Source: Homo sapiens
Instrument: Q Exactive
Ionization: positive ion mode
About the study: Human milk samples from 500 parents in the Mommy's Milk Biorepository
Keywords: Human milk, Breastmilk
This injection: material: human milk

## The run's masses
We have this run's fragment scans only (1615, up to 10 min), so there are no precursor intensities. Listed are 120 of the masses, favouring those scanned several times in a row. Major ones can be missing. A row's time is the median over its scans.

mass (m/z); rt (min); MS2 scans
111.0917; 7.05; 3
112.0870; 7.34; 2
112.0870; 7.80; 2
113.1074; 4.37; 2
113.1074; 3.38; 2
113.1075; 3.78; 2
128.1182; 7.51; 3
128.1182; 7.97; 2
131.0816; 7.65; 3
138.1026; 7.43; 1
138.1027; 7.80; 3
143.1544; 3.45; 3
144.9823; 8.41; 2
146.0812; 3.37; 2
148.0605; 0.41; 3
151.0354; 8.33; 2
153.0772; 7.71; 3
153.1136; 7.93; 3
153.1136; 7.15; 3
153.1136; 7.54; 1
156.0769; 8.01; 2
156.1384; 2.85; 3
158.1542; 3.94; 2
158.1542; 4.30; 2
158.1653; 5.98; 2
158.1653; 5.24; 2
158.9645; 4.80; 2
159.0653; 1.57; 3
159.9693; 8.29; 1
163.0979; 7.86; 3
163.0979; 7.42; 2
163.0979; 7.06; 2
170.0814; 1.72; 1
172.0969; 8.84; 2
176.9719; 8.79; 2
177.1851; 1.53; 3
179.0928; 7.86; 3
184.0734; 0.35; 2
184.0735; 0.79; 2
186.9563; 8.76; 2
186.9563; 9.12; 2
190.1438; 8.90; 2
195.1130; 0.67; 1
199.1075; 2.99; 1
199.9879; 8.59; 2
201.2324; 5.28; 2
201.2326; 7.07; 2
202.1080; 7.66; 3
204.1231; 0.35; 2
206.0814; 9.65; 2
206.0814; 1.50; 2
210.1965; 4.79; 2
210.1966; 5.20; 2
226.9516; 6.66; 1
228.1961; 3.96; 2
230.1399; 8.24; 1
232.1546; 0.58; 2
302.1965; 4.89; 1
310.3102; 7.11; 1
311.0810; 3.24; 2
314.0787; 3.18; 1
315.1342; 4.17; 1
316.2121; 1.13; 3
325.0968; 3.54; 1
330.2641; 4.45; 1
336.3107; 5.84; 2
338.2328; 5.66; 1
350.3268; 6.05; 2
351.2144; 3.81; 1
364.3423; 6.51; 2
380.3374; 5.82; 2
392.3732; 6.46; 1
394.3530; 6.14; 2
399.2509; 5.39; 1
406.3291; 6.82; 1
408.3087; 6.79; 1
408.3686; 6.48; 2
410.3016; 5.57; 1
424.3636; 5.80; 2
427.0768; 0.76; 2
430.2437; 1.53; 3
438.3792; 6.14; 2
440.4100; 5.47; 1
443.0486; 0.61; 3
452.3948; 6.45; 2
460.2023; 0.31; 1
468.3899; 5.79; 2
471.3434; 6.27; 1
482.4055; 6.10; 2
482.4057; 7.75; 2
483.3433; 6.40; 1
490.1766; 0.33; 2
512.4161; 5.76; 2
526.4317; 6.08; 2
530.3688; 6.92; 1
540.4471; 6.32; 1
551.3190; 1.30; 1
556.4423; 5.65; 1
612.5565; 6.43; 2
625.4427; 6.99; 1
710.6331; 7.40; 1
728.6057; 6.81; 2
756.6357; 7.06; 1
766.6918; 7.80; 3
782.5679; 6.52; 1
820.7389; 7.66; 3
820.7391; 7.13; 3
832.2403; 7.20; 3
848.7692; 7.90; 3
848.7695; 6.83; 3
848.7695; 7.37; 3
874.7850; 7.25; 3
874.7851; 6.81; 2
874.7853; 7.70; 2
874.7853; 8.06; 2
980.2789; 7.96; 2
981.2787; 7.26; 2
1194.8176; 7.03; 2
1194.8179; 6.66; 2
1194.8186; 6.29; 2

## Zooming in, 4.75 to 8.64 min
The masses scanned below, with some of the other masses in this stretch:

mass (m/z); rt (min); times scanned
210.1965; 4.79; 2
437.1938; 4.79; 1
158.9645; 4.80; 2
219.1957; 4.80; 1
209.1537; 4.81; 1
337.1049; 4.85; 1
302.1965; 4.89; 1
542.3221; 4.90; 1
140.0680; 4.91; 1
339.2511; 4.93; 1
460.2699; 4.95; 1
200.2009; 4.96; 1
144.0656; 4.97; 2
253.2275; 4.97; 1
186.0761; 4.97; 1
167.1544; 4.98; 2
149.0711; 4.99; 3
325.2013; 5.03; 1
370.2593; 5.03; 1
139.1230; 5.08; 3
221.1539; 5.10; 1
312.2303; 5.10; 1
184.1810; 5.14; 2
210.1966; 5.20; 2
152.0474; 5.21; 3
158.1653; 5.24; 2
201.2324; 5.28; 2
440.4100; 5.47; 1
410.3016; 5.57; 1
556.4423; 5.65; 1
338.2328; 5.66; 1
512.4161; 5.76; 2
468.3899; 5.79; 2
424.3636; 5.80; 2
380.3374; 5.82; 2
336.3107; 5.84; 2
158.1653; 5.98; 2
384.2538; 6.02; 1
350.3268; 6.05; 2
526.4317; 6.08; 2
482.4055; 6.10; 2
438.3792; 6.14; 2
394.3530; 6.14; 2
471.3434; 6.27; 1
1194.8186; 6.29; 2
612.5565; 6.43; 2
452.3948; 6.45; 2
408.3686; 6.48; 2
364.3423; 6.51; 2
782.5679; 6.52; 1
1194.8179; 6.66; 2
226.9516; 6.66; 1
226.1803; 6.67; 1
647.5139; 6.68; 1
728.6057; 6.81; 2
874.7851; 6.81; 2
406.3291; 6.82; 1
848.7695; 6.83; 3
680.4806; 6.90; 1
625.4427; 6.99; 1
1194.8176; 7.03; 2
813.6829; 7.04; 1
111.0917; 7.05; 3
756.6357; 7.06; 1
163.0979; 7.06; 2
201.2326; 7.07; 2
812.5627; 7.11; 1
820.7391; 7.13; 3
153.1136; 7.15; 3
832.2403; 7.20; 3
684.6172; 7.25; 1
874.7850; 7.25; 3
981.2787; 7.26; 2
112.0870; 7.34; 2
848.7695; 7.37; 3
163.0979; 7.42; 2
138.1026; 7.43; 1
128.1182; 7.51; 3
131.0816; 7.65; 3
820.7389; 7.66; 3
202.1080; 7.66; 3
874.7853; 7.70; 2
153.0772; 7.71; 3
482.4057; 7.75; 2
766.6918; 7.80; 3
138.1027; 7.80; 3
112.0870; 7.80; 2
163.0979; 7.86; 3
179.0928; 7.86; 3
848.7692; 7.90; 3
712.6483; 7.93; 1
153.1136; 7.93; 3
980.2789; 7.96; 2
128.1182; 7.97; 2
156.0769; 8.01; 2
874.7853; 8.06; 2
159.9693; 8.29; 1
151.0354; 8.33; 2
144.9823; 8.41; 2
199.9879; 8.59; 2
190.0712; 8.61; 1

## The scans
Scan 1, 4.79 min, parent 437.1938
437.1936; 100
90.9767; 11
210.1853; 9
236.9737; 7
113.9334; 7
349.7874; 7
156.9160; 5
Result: The ion is C24H30NaO6+. A better scan would help confirm this.

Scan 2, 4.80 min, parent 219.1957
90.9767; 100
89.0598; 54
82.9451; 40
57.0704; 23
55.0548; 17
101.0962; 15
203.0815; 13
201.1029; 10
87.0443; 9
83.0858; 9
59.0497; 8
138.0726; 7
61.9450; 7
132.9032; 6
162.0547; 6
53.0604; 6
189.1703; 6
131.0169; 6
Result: C12H27O3+; most likely C12H26O3 as [M+H]+. No structure assigned.

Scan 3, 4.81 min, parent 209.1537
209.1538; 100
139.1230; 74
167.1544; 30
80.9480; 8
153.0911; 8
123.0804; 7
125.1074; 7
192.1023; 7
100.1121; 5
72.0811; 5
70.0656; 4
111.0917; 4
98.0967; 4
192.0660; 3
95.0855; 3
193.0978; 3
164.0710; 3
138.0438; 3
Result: Tentative composition C13H21O2+. A better scan would help confirm this. Some main peaks are unassigned, so the spectrum may be mixed.

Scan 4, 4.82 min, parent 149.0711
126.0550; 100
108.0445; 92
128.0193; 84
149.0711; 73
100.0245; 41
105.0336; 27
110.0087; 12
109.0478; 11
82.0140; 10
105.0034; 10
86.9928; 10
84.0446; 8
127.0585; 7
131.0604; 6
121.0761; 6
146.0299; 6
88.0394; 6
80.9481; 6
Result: Tentative composition C8H9N2O+. Some main peaks are unassigned, so the spectrum may be mixed.

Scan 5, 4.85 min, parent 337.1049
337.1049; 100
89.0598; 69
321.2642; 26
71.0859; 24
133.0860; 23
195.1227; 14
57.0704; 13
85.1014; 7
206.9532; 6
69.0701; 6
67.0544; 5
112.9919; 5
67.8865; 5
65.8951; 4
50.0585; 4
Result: Likely Diethylene glycol dibenzoate, O=C(OCCOCCOC(=O)c1ccccc1)c1ccccc1 (C18H18O5, [M+Na]+). This ion alone may not settle the call.
Annotated peaks:
  57.0704 C4H9+
  67.0544 C5H7+
  69.0701 C5H9+
  71.0859 C5H11+
  85.1014 C6H13+
  337.1049 precursor

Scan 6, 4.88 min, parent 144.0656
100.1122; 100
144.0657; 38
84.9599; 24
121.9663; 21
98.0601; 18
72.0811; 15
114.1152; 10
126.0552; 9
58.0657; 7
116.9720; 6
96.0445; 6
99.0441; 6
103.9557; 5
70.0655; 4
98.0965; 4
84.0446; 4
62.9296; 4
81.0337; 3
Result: The ion is C6H10NO3+. This ion alone may not settle the call. Some main peaks are unassigned, so the spectrum may be mixed.

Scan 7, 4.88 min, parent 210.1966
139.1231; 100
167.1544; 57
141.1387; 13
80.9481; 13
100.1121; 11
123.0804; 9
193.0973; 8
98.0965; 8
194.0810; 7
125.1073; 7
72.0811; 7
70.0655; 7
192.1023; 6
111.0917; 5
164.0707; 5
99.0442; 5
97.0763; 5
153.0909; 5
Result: Tentative composition C12H24N3+.
Annotated peaks:
  70.0655 C4H8N+
  72.0811 C4H10N+
  97.0763 C5H9N2+
  98.0965 C6H12N+
  100.1121 C6H14N+
  111.0917 C6H11N2+ loss of C6H13N
  125.1073 C7H13N2+ loss of C5H11N
  139.1231 C8H15N2+ loss of C4H9N
  141.1387 C8H17N2+ loss of C4H7N
  167.1544 C10H19N2+ loss of C2H5N

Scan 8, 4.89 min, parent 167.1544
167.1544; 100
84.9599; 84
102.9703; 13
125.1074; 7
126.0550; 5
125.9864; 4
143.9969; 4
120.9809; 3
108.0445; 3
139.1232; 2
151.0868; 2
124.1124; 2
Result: Tentative composition C10H19N2+. Possibly formed in the source.

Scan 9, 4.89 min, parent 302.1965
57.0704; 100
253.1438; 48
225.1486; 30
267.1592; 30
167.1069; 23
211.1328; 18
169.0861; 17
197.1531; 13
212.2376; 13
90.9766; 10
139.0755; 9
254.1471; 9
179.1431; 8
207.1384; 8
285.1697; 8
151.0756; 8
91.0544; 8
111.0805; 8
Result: C15H28NO5+; most likely C15H24O5 as [M+NH4]+. No structure assigned.
Annotated peaks:
  57.0704 C4H9+
  91.0544 C7H7+
  111.0805 C7H11O+
  139.0755 C8H11O2+
  151.0756 C9H11O2+
  167.1069 C10H15O2+
  169.0861 C9H13O3+
  179.1431 C12H19O+
  197.1531 C12H21O2+
  207.1384 C13H19O2+
  211.1328 C12H19O3+ loss of C3H9NO2
  225.1486 C13H21O3+ loss of C2H7NO2
  253.1438 C14H21O4+
  267.1592 C15H23O4+ loss of H2O + NH3
  285.1697 C15H25O5+ loss of NH3

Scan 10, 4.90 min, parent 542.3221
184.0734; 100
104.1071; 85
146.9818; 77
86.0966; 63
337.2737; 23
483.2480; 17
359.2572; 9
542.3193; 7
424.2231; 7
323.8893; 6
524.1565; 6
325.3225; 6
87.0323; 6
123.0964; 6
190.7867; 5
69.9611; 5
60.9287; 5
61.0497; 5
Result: The ion is C26H50NNaO7P+. Likely class: Glycerophospholipids. A better scan would help confirm this.
Annotated peaks:
  86.0966 C5H12N+
  104.1071 C5H14NO+
  146.9818 C2H5NaO4P+
  337.2737 C21H37O3+
  424.2231 C20H36NNaO5P+
  483.2480 C23H41NaO7P+ loss of C3H9N
  542.3193 precursor

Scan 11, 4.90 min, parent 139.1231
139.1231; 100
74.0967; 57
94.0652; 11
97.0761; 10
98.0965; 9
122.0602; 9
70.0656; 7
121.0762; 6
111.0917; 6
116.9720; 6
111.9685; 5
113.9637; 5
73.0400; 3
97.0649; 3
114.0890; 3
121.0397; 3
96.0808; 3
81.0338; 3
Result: Tentative composition C8H15N2+.
Annotated peaks:
  70.0656 C4H8N+ loss of C4H7N
  74.0967 C4H12N+ loss of C4H3N
  94.0652 C6H8N+ loss of C2H7N
  96.0808 C6H10N+ loss of C2H5N
  97.0761 C5H9N2+ loss of C3H6
  98.0965 C6H12N+ loss of C2H3N
  111.0917 C6H11N2+ loss of C2H4
  139.1231 precursor

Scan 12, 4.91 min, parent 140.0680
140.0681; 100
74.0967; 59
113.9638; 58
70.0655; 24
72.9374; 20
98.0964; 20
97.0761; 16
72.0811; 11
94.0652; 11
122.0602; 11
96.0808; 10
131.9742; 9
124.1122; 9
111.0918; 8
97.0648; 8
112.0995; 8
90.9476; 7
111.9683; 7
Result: By mass alone: 72.0811 C4H10N+, 70.0655 C4H8N+. Commonly read as 70.0655 (proline immonium), though other structures fit.

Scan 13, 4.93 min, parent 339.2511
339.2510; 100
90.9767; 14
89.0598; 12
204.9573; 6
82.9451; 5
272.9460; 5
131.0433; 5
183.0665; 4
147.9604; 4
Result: The ion is C18H36NaO4+. This ion alone may not settle the call.

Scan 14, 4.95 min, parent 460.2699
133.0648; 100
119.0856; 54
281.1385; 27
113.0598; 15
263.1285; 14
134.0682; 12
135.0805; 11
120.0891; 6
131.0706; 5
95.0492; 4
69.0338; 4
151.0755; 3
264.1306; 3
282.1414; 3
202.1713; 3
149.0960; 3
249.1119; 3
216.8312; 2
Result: Tentative composition C26H38NO6+.
Annotated peaks:
  113.0598 C6H9O2+
  119.0856 C9H11+
  131.0706 C6H11O3+
  133.0648 C9H9O+
  135.0805 C9H11O+
  263.1285 C15H19O4+
  281.1385 C15H21O5+

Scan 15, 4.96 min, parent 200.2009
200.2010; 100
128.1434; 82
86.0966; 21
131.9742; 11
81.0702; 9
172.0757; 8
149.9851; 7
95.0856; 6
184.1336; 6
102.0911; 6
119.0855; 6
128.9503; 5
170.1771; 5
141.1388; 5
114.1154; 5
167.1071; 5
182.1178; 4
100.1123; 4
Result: C12H26NO+; most likely C12H25NO as [M+H]+. No structure assigned.
Annotated peaks:
  81.0702 C6H9+
  86.0966 C5H12N+
  95.0856 C7H11+
  100.1123 C6H14N+
  102.0911 C5H12NO+ loss of C7H14
  128.1434 C8H18N+ loss of C4H8O
  200.2010 precursor

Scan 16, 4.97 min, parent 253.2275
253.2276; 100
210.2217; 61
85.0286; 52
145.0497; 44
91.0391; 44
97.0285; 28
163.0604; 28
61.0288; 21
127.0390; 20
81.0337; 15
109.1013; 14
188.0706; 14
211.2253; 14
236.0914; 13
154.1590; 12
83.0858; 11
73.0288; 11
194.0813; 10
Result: Losses from the precursor: HNCO to 210.2217. By mass alone: 154.1590 C10H20N+, 109.1013 C8H13+, 83.0858 C6H11+, 81.0337 C5H5O+.

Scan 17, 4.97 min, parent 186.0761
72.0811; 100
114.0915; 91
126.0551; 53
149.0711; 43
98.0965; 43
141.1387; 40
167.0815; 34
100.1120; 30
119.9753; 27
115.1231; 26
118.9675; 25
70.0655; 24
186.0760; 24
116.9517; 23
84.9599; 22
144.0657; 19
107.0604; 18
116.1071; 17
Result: Tentative composition C8H12NO4+.

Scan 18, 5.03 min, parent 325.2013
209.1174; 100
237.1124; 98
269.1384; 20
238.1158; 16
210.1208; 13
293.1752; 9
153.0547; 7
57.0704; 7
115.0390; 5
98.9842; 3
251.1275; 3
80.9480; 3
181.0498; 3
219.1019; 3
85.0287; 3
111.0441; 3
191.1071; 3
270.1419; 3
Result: C18H29O5+; most likely C18H28O5 as [M+H]+. No structure assigned.
Annotated peaks:
  57.0704 C4H9+
  115.0390 C5H7O3+
  153.0547 C8H9O3+
  209.1174 C12H17O3+
  237.1124 C13H17O4+ loss of C5H12O
  269.1384 C14H21O5+ loss of C4H8
  293.1752 C17H25O4+ loss of CH4O

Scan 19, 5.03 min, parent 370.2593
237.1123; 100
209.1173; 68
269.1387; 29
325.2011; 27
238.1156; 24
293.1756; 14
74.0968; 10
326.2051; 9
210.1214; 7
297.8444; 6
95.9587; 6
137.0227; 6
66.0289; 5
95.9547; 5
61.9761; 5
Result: Tentative composition C20H36NO5+.
Annotated peaks:
  137.0227 C7H5O3+
  209.1173 C12H17O3+
  269.1387 C14H21O5+
  293.1756 C17H25O4+
  325.2011 C18H29O5+ loss of C2H7N

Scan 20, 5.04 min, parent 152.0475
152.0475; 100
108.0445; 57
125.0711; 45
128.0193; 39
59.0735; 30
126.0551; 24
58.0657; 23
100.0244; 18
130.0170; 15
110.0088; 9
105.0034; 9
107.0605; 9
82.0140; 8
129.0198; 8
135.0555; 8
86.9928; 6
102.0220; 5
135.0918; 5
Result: By mass alone: 108.0445 C6H6NO+.

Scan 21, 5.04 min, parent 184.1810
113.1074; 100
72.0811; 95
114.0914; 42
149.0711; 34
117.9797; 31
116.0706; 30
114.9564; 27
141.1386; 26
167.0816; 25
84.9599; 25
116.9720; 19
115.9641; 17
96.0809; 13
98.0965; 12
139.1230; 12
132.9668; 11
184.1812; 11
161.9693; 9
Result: Tentative composition C10H22N3+.

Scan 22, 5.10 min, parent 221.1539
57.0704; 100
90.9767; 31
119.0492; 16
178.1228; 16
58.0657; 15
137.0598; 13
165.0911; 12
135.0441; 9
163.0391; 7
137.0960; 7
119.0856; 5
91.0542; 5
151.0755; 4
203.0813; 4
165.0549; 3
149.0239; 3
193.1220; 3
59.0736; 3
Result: Likely 2,6-Di-tert-butyl-1,4-benzoquinone, CC(C)(C)C1=CC(=O)C=C(C(C)(C)C)C1=O (C14H20O2, [M+H]+).
Candidates for C14H20O2 [M+H]+, with the chance of each:
  2,6-Di-tert-butyl-1,4-benzoquinone, CC(C)(C)C1=CC(=O)C=C(C(C)(C)C)C1=O: 0.82
  CC(C)(C)C1=CC(=O)C(C(C)(C)C)=CC1=O: 0.07
  none of these: 0.11
Annotated peaks:
  57.0704 C4H9+ (*C(C)(C)C)
  91.0542 C7H7+
  119.0492 C8H7O+
  119.0856 C9H11+
  135.0441 C8H7O2+ loss of C6H14
  137.0598 C8H9O2+ loss of C6H12
  137.0960 C9H13O+ loss of C5H8O
  151.0755 C9H11O2+ loss of C5H10
  165.0911 C10H13O2+ (*C1=CC(=O)C=C(C(C)(C)C)C1=O)

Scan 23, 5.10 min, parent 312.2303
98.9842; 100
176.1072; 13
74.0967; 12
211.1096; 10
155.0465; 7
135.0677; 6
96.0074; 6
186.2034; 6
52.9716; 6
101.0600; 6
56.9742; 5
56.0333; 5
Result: Tentative composition C14H35NO4P+. Likely class: Organic phosphoric acids and derivatives. A better scan would help confirm this.
Annotated peaks:
  98.9842 H4O4P+
  155.0465 C4H12O4P+
  211.1096 C8H20O4P+

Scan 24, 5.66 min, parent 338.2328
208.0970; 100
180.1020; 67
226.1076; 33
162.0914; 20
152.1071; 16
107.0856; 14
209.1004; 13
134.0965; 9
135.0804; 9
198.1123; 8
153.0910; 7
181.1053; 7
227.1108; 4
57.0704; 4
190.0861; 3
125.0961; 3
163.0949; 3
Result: C19H32NO4+; most likely C19H31NO4 as [M+H]+. No structure assigned.
Annotated peaks:
  107.0856 C8H11+
  134.0965 C9H12N+
  135.0804 C9H11O+
  152.1071 C9H14NO+
  153.0910 C9H13O2+
  162.0914 C10H12NO+
  180.1020 C10H14NO2+
  198.1123 C10H16NO3+
  208.0970 C11H14NO3+
  226.1076 C11H16NO4+

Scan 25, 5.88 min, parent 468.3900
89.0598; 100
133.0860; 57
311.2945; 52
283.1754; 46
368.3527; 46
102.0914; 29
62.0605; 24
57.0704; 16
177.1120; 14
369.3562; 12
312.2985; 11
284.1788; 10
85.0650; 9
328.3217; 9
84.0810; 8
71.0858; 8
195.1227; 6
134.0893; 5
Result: The ion is C24H54NO7+. Likely class: Organooxygen compounds.
Annotated peaks:
  57.0704 C4H9+
  71.0858 C5H11+
  85.0650 C5H9O+
  195.1227 C8H19O5+
  283.1754 C12H27O7+
  368.3527 C23H46NO2+

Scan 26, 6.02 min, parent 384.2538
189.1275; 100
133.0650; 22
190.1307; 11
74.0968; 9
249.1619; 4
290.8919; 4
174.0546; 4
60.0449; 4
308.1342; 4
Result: C24H34NO3+; most likely C24H30O3 as [M+NH4]+. No structure assigned.
Annotated peaks:
  133.0650 C9H9O+
  174.0546 C10H8NO2+
  189.1275 C13H17O+

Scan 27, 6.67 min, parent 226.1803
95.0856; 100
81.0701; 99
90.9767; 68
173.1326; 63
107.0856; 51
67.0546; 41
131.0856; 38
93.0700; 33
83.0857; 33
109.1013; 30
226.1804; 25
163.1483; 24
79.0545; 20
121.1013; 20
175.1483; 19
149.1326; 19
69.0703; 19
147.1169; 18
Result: The ion is C13H24NO2+.
Annotated peaks:
  67.0546 C5H7+
  69.0703 C5H9+
  79.0545 C6H7+
  81.0701 C6H9+
  83.0857 C6H11+
  93.0700 C7H9+
  95.0856 C7H11+
  107.0856 C8H11+
  109.1013 C8H13+
  121.1013 C9H13+
  131.0856 C10H11+
  147.1169 C11H15+
  149.1326 C11H17+ loss of C2H7NO2
  163.1483 C12H19+ loss of CH5NO2
  173.1326 C13H17+ loss of 2 H2O + NH3
  226.1804 precursor

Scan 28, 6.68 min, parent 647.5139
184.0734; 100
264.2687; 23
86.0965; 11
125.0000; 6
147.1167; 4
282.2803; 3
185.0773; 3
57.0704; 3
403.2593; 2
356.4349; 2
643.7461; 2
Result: Lipid: SM 30:1;O2 (C35H71N2O6P, [M+H]+). Sum composition; the individual chains are not resolved.
Annotated peaks:
  86.0965 C5H12N+
  125.0000 C2H6O4P+
  147.1167 C11H15+
  184.0734 C5H15NO4P+
  264.2687 C18H34N+

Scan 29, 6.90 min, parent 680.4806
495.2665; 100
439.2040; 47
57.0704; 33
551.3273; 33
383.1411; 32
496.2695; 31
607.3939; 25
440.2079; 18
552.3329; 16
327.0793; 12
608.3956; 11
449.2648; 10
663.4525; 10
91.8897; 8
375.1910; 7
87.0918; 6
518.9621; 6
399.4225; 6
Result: [M+NH4]+ of C42H63O4P: Tris(2,4-di-tert-butylphenyl)phosphate, CC(C)(C)c1ccc(OP(=O)(Oc2ccc(C(C)(C)C)cc2C(C)(C)C)Oc2ccc(C(C)(C)C)cc2C(C)(C)C)c(C(C)(C)C)c1, or an isomer much like it. Likely class: Organic phosphoric acids and derivatives.
Candidates for C42H63O4P [M+NH4]+, with the chance of each:
  Tris(2,4-di-tert-butylphenyl)phosphate, CC(C)(C)c1ccc(OP(=O)(Oc2ccc(C(C)(C)C)cc2C(C)(C)C)Oc2ccc(C(C)(C)C)cc2C(C)(C)C)c(C(C)(C)C)c1: 0.42
  none of these: 0.58
Annotated peaks:
  57.0704 C4H9+
  327.0793 C18H16O4P+
  383.1411 C22H24O4P+
  439.2040 C26H32O4P+
  495.2665 C30H40O4P+
  551.3273 C34H48O4P+
  663.4525 C42H64O4P+ loss of NH3

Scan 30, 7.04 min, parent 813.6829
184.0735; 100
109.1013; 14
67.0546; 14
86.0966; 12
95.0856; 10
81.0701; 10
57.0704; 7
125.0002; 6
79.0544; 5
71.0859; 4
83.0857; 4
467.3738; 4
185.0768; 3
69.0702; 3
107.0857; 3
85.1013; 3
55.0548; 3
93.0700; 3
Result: Fragments are those of a sphingomyelin. Mass fits SM 42:2;O2, C47H93N2O6P, as [M+H]+.
Annotated peaks:
  57.0704 C4H9+
  67.0546 C5H7+
  71.0859 C5H11+
  79.0544 C6H7+
  81.0701 C6H9+
  83.0857 C6H11+
  86.0966 C5H12N+
  95.0856 C7H11+
  109.1013 C8H13+
  125.0002 C2H6O4P+
  184.0735 C5H15NO4P+

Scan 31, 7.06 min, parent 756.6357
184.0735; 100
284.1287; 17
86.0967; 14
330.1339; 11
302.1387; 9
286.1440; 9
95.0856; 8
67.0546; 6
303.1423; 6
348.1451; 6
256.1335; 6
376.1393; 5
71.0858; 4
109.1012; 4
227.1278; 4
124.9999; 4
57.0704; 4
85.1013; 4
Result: By mass alone: 95.0856 C7H11+, 86.0967 C5H12N+, 67.0546 C5H7+.

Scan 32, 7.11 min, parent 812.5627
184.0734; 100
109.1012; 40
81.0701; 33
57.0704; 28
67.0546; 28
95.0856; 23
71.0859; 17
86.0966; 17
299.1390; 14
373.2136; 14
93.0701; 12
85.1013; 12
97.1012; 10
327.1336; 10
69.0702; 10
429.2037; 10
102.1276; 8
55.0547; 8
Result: By mass alone: 109.1012 C8H13+, 102.1276 C6H16N+, 97.1012 C7H13+, 95.0856 C7H11+, 93.0701 C7H9+, 86.0966 C5H12N+, 85.1013 C6H13+, 81.0701 C6H9+, 71.0859 C5H11+, 69.0702 C5H9+, 67.0546 C5H7+, 57.0704 C4H9+, 55.0547 C4H7+.

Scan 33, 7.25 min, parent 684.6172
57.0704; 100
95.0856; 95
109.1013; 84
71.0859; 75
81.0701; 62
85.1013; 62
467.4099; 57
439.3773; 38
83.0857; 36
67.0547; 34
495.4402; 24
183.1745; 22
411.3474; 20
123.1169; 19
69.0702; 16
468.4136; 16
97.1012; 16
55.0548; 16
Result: Tentative composition C41H82NO6+.
Annotated peaks:
  55.0548 C4H7+
  57.0704 C4H9+
  67.0547 C5H7+
  69.0702 C5H9+
  71.0859 C5H11+
  81.0701 C6H9+
  83.0857 C6H11+
  85.1013 C6H13+
  95.0856 C7H11+
  97.1012 C7H13+
  109.1013 C8H13+
  123.1169 C9H15+
  183.1745 C12H23O+
  411.3474 C25H47O4+
  439.3773 C27H51O4+
  467.4099 C29H55O4+
  495.4402 C31H59O4+

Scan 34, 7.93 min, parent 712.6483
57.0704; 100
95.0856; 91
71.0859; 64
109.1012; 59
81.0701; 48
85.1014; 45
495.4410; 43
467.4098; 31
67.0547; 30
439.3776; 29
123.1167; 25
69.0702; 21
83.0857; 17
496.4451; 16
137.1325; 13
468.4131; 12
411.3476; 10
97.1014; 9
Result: Tentative composition C43H86NO6+.
Annotated peaks:
  57.0704 C4H9+
  67.0547 C5H7+
  69.0702 C5H9+
  71.0859 C5H11+
  81.0701 C6H9+
  83.0857 C6H11+
  85.1014 C6H13+
  95.0856 C7H11+
  97.1014 C7H13+
  109.1012 C8H13+
  123.1167 C9H15+
  137.1325 C10H17+
  411.3476 C25H47O4+
  439.3776 C27H51O4+
  467.4098 C29H55O4+
  495.4410 C31H59O4+

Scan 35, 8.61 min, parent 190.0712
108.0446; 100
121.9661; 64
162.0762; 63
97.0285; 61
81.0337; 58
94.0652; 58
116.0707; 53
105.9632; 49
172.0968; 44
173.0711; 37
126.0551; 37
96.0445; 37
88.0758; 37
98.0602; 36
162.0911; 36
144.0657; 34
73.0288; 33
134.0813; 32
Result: The ion is C7H12NO5+.
Annotated peaks:
  73.0288 C3H5O2+
  81.0337 C5H5O+
  88.0758 C4H10NO+
  94.0652 C6H8N+ loss of CH4O5
  96.0445 C5H6NO+ loss of C2H6O4
  97.0285 C5H5O2+ loss of C2H7NO3
  98.0602 C5H8NO+ loss of C2H4O4
  108.0446 C6H6NO+
  116.0707 C5H10NO2+ loss of C2H2O3
  126.0551 C6H8NO2+ loss of CH2O2 + H2O
  134.0813 C5H12NO3+ loss of C2O2
  144.0657 C6H10NO3+ loss of CH2O2
  162.0762 C6H12NO4+ loss of CO

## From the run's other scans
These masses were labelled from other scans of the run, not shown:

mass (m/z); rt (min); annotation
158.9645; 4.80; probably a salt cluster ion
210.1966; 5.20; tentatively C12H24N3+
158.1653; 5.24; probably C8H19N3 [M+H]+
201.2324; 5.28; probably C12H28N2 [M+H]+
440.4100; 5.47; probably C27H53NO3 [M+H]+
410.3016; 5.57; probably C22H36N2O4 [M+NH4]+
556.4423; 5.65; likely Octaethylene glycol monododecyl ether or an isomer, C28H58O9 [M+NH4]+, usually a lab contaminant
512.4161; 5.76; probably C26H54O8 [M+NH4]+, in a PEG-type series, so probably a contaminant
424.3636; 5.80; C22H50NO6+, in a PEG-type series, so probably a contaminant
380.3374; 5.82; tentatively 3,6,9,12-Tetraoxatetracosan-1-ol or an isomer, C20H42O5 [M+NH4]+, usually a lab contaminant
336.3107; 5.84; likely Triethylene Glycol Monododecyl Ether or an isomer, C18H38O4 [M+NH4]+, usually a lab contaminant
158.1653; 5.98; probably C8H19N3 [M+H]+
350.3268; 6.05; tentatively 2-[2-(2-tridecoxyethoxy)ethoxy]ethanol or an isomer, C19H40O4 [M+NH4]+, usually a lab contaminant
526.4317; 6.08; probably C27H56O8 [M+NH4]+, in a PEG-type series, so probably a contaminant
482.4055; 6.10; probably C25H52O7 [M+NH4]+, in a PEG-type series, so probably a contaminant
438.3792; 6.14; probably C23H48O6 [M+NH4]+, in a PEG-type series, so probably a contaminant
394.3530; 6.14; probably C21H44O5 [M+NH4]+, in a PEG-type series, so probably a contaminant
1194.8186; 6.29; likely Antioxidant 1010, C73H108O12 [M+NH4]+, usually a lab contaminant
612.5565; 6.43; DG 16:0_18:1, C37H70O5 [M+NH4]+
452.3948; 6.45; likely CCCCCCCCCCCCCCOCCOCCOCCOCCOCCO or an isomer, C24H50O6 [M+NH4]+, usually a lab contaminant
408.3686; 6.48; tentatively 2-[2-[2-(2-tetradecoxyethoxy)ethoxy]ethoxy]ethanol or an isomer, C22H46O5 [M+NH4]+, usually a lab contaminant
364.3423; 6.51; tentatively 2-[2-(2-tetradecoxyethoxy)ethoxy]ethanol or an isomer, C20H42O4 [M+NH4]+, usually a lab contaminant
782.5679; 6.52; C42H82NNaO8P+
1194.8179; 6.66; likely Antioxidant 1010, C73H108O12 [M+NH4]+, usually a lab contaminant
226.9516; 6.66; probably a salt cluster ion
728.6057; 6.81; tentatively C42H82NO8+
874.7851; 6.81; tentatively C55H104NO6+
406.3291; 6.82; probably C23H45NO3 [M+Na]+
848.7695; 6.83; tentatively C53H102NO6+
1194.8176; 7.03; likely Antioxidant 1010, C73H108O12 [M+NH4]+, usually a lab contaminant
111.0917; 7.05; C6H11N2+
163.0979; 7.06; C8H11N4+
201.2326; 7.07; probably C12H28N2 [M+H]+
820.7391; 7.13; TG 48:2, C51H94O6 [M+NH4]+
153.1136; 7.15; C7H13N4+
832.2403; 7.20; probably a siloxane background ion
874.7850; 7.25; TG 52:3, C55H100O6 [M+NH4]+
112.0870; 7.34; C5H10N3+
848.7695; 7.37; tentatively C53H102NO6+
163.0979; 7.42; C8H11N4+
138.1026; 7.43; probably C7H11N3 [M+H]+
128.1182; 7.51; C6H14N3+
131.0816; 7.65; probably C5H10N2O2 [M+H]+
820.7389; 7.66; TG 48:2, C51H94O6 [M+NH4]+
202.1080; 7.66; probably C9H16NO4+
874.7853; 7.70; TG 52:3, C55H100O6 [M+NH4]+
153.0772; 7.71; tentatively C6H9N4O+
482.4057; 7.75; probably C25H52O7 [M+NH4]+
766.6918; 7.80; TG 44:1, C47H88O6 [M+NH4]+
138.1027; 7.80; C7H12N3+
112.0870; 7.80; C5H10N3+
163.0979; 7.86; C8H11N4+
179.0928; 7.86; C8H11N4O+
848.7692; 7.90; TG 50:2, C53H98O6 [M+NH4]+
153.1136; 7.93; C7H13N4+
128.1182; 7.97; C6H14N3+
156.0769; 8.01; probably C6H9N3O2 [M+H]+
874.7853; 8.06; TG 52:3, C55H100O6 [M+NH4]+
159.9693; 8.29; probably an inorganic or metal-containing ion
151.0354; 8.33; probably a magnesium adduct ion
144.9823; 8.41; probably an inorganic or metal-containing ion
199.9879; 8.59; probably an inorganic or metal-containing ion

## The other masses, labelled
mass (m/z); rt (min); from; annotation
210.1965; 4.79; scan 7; tentatively C12H24N3+
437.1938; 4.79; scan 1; probably C24H30NaO6+
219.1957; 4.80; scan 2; probably C12H26O3 [M+H]+
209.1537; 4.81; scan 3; tentatively C13H21O2+ (the spectrum may be mixed)
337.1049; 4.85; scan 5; likely Diethylene glycol dibenzoate, C18H18O5 [M+Na]+, usually a lab contaminant
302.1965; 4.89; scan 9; probably C15H24O5 [M+NH4]+
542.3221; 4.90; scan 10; probably C26H50NNaO7P+
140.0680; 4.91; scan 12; unknown
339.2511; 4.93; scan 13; probably C18H36NaO4+
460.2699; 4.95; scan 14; tentatively C26H38NO6+
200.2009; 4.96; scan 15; probably C12H25NO [M+H]+
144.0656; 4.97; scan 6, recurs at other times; probably C6H10NO3+ (the spectrum may be mixed) (perhaps background, or a peak's tail)
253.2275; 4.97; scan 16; unknown
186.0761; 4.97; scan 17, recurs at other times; tentatively C8H12NO4+ (perhaps background, or a peak's tail)
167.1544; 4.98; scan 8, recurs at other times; tentatively C10H19N2+ (perhaps background, or a peak's tail)
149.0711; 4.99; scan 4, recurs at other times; tentatively C8H9N2O+ (the spectrum may be mixed) (perhaps background, or a peak's tail)
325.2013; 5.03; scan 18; probably C18H28O5 [M+H]+
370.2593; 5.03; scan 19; tentatively C20H36NO5+
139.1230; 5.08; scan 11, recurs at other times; tentatively C8H15N2+ (perhaps background, or a peak's tail)
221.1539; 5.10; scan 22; likely 2,6-Di-tert-butyl-1,4-benzoquinone, C14H20O2 [M+H]+, usually a lab contaminant
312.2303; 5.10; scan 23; tentatively C14H35NO4P+
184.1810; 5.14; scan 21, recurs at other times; tentatively C10H22N3+ (perhaps background, or a peak's tail)
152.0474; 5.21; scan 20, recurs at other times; unknown (perhaps background, or a peak's tail)
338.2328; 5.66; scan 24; probably C19H31NO4 [M+H]+
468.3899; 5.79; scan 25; C24H54NO7+, in a PEG-type series, so probably a contaminant
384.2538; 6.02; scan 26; probably C24H30O3 [M+NH4]+
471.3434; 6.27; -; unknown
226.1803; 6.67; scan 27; C13H24NO2+
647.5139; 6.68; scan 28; SM 30:1;O2, C35H71N2O6P [M+H]+
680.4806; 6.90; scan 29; Tris(2,4-di-tert-butylphenyl)phosphate or an isomer, C42H63O4P [M+NH4]+, usually a lab contaminant
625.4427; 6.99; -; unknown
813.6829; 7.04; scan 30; SM 42:2;O2, C47H93N2O6P [M+H]+
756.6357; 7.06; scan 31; unknown
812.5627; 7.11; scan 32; unknown
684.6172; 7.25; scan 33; tentatively C41H82NO6+
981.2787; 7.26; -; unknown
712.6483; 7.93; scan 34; tentatively C43H86NO6+
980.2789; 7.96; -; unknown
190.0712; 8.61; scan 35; C7H12NO5+